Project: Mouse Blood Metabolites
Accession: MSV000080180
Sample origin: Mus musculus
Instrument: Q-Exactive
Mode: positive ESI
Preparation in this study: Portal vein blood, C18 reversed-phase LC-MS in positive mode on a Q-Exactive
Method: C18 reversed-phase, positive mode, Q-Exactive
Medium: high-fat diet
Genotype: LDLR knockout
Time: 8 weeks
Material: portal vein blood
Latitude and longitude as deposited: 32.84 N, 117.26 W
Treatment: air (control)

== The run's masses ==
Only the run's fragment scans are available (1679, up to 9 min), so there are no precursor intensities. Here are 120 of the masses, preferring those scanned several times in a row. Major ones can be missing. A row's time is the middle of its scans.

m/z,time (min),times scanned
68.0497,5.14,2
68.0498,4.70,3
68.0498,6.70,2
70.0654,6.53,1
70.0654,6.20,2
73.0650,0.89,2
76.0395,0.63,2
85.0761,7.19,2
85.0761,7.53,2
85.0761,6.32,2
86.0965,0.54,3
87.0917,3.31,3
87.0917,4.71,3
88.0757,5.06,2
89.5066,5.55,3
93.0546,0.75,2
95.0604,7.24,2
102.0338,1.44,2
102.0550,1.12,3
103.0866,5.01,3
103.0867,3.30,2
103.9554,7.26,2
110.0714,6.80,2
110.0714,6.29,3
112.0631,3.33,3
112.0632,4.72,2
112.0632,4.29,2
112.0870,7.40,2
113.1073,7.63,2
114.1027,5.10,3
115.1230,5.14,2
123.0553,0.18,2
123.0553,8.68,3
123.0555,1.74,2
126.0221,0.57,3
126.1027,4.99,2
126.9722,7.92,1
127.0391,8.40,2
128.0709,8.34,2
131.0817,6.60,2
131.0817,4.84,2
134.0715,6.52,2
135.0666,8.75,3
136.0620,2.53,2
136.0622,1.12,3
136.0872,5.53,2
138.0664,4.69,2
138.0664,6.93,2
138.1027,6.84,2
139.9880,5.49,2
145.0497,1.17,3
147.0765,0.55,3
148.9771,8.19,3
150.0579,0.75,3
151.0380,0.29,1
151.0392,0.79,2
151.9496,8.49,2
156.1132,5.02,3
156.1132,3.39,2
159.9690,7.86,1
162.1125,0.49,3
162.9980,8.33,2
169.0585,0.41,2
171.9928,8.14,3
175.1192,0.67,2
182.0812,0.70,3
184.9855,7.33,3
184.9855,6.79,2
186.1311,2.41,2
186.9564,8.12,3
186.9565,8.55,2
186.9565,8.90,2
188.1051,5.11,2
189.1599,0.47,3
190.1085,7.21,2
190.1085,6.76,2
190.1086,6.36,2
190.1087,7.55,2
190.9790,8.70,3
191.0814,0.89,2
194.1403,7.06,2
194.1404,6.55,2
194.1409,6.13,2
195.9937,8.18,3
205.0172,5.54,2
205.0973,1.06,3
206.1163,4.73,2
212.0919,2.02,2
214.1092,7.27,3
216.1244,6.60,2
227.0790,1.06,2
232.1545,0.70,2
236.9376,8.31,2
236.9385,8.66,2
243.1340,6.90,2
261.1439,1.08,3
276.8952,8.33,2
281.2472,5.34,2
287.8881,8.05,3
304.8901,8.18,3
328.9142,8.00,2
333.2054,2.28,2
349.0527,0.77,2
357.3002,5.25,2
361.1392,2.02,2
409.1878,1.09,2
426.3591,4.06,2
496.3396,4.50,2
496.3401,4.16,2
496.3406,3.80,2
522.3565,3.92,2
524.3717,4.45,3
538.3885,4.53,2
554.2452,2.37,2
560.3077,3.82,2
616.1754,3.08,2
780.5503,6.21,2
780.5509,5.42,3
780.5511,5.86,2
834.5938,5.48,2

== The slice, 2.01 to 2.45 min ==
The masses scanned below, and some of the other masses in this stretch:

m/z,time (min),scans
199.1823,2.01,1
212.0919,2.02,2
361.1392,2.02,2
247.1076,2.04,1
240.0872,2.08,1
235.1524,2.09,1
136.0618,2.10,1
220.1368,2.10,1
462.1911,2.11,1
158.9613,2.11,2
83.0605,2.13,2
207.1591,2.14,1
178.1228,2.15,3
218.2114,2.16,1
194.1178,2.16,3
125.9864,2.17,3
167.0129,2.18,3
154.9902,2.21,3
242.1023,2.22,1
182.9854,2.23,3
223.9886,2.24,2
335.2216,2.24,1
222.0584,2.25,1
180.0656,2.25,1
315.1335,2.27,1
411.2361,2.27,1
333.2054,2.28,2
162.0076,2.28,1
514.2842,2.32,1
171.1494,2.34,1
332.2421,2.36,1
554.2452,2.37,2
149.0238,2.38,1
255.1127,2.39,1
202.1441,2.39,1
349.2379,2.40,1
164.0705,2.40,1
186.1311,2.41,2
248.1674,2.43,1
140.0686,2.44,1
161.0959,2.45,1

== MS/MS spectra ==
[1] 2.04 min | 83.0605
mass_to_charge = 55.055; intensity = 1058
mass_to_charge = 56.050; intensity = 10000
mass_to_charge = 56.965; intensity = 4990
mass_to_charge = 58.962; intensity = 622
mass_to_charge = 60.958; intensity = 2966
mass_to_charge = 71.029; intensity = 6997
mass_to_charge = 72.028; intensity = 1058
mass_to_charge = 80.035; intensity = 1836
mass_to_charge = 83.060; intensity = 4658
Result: Composition C4H7N2+; not identified further. This scan alone may not settle the call. Some main peaks are unassigned, so the spectrum may be mixed.

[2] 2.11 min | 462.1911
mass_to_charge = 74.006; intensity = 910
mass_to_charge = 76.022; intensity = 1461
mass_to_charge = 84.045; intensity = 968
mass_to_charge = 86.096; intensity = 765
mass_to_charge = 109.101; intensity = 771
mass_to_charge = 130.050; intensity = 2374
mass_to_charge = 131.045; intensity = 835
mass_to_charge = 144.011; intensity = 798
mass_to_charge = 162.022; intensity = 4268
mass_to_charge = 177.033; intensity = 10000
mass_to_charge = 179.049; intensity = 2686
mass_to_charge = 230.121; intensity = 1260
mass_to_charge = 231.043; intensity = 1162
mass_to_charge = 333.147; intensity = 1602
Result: Likely formula C19H31N3O8S ([M+H]+, ion C19H32N3O8S+). Confidence 0.87. Likely class: Carboxylic acids and derivatives.
Peaks:
  333.147 C14H25N2O5S+
  230.121 C11H20NO2S+
  162.022 C5H8NO3S+
  144.011 C5H6NO2S+
  131.045 C4H7N2O3+
  130.050 C5H8NO3+
  109.101 C8H13+
  86.096 C5H12N+
  84.045 C4H6NO+
  76.022 C2H6NS+
  74.006 C2H4NS+

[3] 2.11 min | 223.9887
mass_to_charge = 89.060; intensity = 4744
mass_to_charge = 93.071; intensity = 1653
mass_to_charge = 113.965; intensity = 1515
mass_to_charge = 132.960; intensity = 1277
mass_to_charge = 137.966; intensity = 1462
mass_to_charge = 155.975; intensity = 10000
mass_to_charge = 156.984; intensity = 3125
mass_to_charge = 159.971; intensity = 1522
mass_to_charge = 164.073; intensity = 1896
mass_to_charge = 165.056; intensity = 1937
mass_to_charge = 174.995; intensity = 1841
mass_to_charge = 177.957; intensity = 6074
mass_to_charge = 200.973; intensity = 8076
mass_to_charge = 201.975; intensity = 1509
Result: Likely inorganic or metal-containing ion. Confidence 0.80.

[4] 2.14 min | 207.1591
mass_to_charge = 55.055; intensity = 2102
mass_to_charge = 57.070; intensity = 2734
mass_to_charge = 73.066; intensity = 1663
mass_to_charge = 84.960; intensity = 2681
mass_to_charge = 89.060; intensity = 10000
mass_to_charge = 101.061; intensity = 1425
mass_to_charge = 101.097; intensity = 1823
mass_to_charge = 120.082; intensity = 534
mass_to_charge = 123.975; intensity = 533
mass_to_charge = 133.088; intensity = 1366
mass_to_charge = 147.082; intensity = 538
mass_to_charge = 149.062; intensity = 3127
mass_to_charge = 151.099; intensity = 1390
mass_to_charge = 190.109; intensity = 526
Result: Likely Triethylene glycol monobutyl ether, CCCCOCCOCCOCCO (C10H22O4, [M+H]+). Confidence 0.82. Likely class: Organooxygen compounds.
Candidates for C10H22O4 [M+H]+, with the chance of each:
  Triethylene glycol monobutyl ether, CCCCOCCOCCOCCO, p=82%
  none of these, p=18%
Peaks:
  101.097 C6H13O+
  89.060 C4H9O2+
  73.066 C4H9O+
  57.070 C4H9+
  55.055 C4H7+

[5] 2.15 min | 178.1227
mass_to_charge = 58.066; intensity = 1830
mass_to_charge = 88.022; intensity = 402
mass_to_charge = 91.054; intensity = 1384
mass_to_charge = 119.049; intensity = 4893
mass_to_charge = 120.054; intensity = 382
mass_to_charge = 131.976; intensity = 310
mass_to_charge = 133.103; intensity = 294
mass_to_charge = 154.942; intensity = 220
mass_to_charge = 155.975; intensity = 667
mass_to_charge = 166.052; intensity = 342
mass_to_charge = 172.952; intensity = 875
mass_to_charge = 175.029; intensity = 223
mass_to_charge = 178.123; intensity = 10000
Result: Composition C11H16NO+; not identified further. This scan alone may not settle the call. Confidence 0.97.
Candidates for C11H16NO [M]+, with the chance of each:
  (2-formylphenyl)methyl-trimethylazanium, C[N+](C)(C)Cc1ccccc1C=O, p=25%
  (3-formylphenyl)methyl-trimethylazanium, C[N+](C)(C)Cc1cccc(C=O)c1, p=20%
  trimethyl(phenacyl)azanium, C[N+](C)(C)CC(=O)c1ccccc1, p=9%
  none of these, p=46%
Peaks:
  178.123 C11H16NO+ (precursor)
  119.049 C8H7O+ (C3H9N lost)
  91.054 C7H7+ (C4H9NO lost)
  58.066 C3H8N+

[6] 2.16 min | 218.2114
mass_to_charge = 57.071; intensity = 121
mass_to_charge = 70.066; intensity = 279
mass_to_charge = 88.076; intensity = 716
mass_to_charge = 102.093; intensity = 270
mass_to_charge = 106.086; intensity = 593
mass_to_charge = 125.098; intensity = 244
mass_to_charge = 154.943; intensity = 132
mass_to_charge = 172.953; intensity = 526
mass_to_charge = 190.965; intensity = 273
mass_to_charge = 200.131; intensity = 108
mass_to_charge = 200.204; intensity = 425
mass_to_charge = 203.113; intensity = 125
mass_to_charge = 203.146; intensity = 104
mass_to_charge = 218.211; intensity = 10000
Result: Composition C12H28NO2+; not identified further.

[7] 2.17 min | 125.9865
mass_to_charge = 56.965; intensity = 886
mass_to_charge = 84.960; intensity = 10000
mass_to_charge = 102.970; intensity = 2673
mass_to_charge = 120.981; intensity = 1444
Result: Likely calcium adduct ion: CaC3H4NO2+. Confidence 0.65.

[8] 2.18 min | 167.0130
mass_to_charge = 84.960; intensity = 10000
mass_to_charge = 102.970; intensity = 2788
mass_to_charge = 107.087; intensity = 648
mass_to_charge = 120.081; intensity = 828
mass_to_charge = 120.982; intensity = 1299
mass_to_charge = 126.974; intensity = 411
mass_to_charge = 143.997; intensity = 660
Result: Likely calcium adduct ion: CaC5H7N2O2+. This scan alone may not settle the call. Confidence 0.87.

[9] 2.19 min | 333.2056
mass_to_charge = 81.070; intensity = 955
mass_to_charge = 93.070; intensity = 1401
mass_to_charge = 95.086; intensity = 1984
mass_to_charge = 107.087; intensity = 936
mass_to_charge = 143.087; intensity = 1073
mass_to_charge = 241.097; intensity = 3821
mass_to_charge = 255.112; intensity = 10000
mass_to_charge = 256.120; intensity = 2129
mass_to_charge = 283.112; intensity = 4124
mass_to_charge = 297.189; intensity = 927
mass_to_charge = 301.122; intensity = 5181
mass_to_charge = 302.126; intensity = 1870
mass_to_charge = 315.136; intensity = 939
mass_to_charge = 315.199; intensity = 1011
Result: Tentative composition C20H29O4+. This scan alone may not settle the call. Some main peaks are unassigned, so the spectrum may be mixed.

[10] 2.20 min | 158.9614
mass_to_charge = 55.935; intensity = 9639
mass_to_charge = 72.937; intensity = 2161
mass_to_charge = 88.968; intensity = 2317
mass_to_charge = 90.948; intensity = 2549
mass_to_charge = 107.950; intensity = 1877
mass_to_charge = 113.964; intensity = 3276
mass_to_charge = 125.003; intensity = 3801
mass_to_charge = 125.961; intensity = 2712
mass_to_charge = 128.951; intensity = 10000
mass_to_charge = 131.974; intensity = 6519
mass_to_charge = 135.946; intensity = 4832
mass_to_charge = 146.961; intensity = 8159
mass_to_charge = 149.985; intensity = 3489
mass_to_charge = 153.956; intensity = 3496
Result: Likely salt cluster ion. Confidence 0.80.

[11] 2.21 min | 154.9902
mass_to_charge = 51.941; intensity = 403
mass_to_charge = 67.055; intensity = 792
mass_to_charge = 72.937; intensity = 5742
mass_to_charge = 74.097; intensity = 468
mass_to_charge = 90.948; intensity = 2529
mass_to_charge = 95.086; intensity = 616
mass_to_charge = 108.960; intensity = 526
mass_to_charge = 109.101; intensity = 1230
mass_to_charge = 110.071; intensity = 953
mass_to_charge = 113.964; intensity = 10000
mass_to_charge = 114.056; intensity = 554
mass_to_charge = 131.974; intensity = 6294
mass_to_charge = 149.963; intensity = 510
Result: Likely inorganic or metal-containing ion. Confidence 0.80.

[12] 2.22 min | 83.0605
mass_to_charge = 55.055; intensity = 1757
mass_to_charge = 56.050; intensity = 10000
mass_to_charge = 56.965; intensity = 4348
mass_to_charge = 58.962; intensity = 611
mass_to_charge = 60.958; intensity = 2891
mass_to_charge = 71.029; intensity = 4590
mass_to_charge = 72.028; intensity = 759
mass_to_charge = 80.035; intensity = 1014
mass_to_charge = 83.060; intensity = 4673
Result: Composition C4H7N2+; not identified further. This scan alone may not settle the call.

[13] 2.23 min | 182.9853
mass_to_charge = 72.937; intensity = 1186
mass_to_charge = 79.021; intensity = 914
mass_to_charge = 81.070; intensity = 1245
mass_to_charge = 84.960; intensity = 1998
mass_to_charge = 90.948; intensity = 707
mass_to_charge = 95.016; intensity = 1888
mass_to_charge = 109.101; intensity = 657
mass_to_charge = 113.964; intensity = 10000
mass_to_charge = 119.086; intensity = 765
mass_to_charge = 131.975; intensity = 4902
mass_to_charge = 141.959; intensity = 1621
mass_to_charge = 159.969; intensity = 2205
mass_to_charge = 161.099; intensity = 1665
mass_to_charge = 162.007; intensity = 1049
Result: Likely inorganic or metal-containing ion. Confidence 0.80.

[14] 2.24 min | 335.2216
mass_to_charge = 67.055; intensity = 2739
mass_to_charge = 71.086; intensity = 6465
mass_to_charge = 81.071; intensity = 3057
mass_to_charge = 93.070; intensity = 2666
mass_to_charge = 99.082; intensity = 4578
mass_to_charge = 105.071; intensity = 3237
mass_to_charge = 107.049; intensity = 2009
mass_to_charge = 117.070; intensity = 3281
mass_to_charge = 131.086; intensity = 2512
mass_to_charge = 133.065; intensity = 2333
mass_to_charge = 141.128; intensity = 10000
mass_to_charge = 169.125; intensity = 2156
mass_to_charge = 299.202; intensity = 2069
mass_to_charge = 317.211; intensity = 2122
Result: Composition C20H31O4+; not identified further. Confidence 1.00.
Peaks:
  317.211 C20H29O3+ (H2O lost)
  299.202 C20H27O2+ (2 H2O lost)
  141.128 C9H17O+
  133.065 C9H9O+
  131.086 C10H11+
  117.070 C9H9+
  107.049 C7H7O+
  99.082 C6H11O+
  93.070 C7H9+
  81.071 C6H9+
  71.086 C5H11+
  67.055 C5H7+

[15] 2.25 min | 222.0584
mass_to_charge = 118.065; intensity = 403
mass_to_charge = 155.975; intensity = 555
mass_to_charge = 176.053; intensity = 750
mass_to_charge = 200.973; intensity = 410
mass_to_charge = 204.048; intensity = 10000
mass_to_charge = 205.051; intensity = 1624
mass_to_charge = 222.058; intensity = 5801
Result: Likely formula C11H11NO2S ([M+H]+, ion C11H12NO2S+). Confidence 0.88.
Peaks:
  222.058 C11H12NO2S+ (precursor)
  204.048 C11H10NOS+ (H2O lost)
  176.053 C10H10NS+ (CH2O2 lost)
  118.065 C8H8N+

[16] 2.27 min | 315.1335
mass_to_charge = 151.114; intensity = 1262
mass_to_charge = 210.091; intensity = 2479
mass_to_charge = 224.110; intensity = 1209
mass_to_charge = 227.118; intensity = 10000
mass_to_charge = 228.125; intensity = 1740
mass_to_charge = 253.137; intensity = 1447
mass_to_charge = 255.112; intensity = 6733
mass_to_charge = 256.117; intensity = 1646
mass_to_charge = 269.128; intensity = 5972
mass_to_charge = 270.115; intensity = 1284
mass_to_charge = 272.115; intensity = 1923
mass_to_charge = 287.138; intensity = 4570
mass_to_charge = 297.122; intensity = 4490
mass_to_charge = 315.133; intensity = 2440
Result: Likely formula C17H18N2O4 ([M+H]+, ion C17H19N2O4+). Confidence 0.95. Likely class: Tetrapyrroles and derivatives.
Candidates for C17H18N2O4 [M+H]+, with the chance of each:
  C=CC1=C(C)C(=O)NC1=Cc1[nH]c(C=O)c(CCC(=O)O)c1C, p=18%
  C=CC1=C(C)C(=Cc2[nH]c(C=O)c(CCC(=O)O)c2C)NC1=O, p=9%
  none of these, p=73%
Peaks:
  315.133 C17H19N2O4+ (precursor)
  297.122 C17H17N2O3+ (H2O lost)
  287.138 C16H19N2O3+ (CO lost)
  272.115 C15H16N2O3+•
  269.128 C16H17N2O2+ (CH2O2 lost)
  255.112 C15H15N2O2+ (C2H4O2 lost)
  228.125 C14H16N2O+•
  227.118 C14H15N2O+ (C3H4O3 lost)
  210.091 C14H12NO+

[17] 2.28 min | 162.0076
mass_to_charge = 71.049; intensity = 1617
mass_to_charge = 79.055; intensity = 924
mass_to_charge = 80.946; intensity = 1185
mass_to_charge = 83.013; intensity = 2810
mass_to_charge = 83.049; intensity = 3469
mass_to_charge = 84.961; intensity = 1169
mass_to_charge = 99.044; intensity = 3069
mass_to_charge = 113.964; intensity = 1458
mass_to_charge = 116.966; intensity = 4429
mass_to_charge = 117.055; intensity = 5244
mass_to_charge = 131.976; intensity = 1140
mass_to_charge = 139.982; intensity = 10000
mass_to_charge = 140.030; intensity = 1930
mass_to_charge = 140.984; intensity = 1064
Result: Likely inorganic or metal-containing ion. This scan alone may not settle the call. Confidence 0.77.

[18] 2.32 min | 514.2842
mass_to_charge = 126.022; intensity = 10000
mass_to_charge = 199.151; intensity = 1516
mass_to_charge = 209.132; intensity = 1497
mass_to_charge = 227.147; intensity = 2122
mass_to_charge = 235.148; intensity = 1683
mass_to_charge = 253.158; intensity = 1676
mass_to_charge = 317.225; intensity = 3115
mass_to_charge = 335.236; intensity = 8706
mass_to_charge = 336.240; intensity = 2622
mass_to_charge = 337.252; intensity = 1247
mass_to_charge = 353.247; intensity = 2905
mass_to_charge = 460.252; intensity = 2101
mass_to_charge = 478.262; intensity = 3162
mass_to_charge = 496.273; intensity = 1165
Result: Tentatively 7-oxo-taurodeoxycholate, CC(CCC(=O)NCCS(=O)(=O)O)C1CCC2C3C(=O)CC4CC(O)CCC4(C)C3CC(O)C12C (C26H43NO7S, [M+H]+). Confidence 0.53. Likely class: Steroids and steroid derivatives.
Candidates for C26H43NO7S [M+H]+, with the chance of each:
  7-oxo-taurodeoxycholate, CC(CCC(=O)NCCS(=O)(=O)O)C1CCC2C3C(=O)CC4CC(O)CCC4(C)C3CC(O)C12C, p=53%
  none of these, p=47%
Peaks:
  496.273 C26H42NO6S+ (H2O lost)
  478.262 C26H40NO5S+ (2 H2O lost)
  460.252 C26H38NO4S+ (3 H2O lost)
  353.247 C24H33O2+
  337.252 C24H33O+
  335.236 C24H31O+
  317.225 C24H29+
  253.158 C18H21O+
  235.148 C18H19+
  227.147 C13H23OS+
  209.132 C16H17+
  199.151 C12H23S+
  126.022 C2H8NO3S+

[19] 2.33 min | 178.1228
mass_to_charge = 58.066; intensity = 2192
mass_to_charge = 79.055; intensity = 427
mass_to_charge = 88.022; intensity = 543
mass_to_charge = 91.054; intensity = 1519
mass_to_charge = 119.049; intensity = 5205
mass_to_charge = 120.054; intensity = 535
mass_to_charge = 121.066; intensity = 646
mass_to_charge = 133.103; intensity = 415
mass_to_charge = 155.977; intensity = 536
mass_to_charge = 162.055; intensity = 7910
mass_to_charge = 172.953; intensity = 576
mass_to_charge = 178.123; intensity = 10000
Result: Likely formula C11H15NO ([M+H]+, ion C11H16NO+). Confidence 0.94.
Peaks:
  178.123 C11H16NO+ (precursor)
  119.049 C8H7O+ (C3H9N lost)
  91.054 C7H7+ (C4H9NO lost)
  79.055 C6H7+ (C5H9NO lost)
  58.066 C3H8N+

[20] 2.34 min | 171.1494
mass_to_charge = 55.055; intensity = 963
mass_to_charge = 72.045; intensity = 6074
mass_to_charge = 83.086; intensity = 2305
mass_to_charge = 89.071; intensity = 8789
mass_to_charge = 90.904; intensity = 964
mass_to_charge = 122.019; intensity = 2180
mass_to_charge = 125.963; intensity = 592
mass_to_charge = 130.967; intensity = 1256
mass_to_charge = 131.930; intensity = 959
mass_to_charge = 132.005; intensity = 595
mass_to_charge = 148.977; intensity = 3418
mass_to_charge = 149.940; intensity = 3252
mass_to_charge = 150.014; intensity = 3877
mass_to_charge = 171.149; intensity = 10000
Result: Tentatively 3-Cyclohexyl-1,1-dimethylurea, CN(C)C(=O)NC1CCCCC1 (C9H18N2O, [M+H]+). Confidence 0.53.
Candidates for C9H18N2O [M+H]+, with the chance of each:
  3-Cyclohexyl-1,1-dimethylurea, CN(C)C(=O)NC1CCCCC1, p=53%
  none of these, p=47%
Peaks:
  171.149 C9H19N2O+ (precursor)
  89.071 C3H9N2O+ (C6H10 lost)
  83.086 C6H11+ (C3H8N2O lost)
  72.045 C3H6NO+ (C6H13N lost)
  55.055 C4H7+

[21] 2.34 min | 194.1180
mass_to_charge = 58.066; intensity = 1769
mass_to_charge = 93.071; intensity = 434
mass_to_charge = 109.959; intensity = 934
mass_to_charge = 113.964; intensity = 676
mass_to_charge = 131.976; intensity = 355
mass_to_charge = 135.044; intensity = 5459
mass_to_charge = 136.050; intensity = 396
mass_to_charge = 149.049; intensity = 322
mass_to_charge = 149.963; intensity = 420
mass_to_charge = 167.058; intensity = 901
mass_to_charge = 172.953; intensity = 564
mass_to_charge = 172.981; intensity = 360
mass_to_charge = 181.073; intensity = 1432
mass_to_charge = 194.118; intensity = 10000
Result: Likely formula C11H15NO2 ([M+H]+, ion C11H16NO2+). Confidence 0.87.
Peaks:
  194.118 C11H16NO2+ (precursor)
  135.044 C8H7O2+ (C3H9N lost)
  93.071 C7H9+
  58.066 C3H8N+

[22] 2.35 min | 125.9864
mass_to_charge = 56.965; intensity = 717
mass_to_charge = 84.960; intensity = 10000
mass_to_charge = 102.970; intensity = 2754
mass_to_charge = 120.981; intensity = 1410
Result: Likely calcium adduct ion: CaC3H4NO2+. Confidence 0.65.

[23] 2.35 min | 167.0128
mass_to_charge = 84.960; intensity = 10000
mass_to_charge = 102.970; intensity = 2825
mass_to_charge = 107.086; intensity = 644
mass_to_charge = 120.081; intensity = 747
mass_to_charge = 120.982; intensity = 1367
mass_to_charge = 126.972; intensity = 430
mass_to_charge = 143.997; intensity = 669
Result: Likely calcium adduct ion: CaC5H7N2O2+. This scan alone may not settle the call. Confidence 0.87.

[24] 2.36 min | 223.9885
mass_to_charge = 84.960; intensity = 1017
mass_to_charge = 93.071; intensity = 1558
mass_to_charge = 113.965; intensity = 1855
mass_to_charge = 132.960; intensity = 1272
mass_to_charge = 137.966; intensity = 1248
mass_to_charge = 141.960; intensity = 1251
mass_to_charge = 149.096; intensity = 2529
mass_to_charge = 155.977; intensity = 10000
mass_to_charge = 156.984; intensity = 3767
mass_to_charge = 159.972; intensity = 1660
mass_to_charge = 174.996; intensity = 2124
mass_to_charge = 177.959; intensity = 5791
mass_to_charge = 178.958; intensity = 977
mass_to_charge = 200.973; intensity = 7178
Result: Likely inorganic or metal-containing ion. Confidence 0.80.

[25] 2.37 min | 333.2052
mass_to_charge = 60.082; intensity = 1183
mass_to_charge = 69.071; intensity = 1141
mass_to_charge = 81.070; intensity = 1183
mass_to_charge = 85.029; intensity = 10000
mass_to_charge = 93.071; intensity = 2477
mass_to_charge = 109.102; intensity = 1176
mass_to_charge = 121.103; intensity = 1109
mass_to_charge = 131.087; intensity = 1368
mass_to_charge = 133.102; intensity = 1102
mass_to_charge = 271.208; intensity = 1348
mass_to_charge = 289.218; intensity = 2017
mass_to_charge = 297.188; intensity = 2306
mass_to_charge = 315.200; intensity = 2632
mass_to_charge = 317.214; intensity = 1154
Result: Low-mass fragments fit 109.102 C8H13+, 93.071 C7H9+, 85.029 C4H5O2+, 81.070 C6H9+, 69.071 C5H9+, 60.082 C3H10N+. Commonly read as 85.029 (the acylcarnitine marker), though other structures fit. No confident formula. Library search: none.

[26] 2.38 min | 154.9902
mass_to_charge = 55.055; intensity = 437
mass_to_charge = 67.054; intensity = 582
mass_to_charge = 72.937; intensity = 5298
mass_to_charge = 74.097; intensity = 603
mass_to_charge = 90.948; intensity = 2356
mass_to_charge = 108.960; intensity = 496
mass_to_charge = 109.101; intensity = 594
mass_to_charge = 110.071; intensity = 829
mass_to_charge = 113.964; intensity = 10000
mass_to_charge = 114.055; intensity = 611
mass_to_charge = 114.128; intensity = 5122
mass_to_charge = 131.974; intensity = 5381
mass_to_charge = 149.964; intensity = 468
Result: Likely inorganic or metal-containing ion. Confidence 0.80.

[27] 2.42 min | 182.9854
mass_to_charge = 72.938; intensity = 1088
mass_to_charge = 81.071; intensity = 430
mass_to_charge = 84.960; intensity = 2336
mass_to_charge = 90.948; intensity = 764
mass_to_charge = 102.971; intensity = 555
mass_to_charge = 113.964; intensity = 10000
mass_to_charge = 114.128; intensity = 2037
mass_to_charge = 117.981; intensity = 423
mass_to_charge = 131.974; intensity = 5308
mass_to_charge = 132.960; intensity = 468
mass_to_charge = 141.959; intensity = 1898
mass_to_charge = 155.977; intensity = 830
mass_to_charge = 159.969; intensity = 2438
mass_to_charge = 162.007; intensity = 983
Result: Likely inorganic or metal-containing ion. Confidence 0.80.

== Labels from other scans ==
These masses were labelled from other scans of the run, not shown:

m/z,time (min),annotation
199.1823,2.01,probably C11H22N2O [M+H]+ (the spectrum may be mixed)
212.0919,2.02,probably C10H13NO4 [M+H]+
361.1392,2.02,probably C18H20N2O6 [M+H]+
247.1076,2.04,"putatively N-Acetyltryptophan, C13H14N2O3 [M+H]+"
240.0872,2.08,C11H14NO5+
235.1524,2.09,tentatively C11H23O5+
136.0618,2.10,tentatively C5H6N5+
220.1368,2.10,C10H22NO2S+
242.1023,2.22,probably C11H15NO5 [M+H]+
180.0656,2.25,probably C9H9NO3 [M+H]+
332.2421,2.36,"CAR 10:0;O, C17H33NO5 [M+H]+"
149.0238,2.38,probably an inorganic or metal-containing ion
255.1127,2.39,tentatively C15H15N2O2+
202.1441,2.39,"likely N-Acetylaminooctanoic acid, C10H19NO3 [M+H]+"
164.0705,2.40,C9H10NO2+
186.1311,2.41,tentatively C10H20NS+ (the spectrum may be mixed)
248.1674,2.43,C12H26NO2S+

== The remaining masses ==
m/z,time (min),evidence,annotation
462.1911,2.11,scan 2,probably C19H31N3O8S [M+H]+
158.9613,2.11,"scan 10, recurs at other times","probably a salt cluster ion (perhaps background, or a peak's tail)"
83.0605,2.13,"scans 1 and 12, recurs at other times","probably C4H7N2+ (the spectrum may be mixed) (perhaps background, or a peak's tail)"
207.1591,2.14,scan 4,"likely Triethylene glycol monobutyl ether, C10H22O4 [M+H]+, usually a lab contaminant"
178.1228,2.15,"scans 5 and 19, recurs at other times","probably C11H15NO [M+H]+ (perhaps background, or a peak's tail)"
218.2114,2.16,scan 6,probably C12H28NO2+
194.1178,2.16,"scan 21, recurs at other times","probably C11H15NO2 [M+H]+ (perhaps background, or a peak's tail)"
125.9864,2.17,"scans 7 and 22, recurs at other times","probably a calcium adduct ion (perhaps background, or a peak's tail)"
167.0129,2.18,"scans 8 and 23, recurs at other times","probably a calcium adduct ion (perhaps background, or a peak's tail)"
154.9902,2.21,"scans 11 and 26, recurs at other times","probably an inorganic or metal-containing ion (perhaps background, or a peak's tail)"
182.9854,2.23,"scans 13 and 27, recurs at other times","probably an inorganic or metal-containing ion (perhaps background, or a peak's tail)"
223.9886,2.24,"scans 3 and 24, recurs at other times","probably an inorganic or metal-containing ion (perhaps background, or a peak's tail)"
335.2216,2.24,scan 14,C20H31O4+
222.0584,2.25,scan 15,probably C11H11NO2S [M+H]+
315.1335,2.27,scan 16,probably C17H18N2O4 [M+H]+
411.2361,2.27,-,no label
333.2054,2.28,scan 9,tentatively C20H29O4+ (the spectrum may be mixed)
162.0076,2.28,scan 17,probably an inorganic or metal-containing ion
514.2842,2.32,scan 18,"tentatively 7-oxo-taurodeoxycholate, C26H43NO7S [M+H]+"
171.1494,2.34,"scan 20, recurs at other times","tentatively 3-Cyclohexyl-1,1-dimethylurea, C9H18N2O [M+H]+ (perhaps background, or a peak's tail)"
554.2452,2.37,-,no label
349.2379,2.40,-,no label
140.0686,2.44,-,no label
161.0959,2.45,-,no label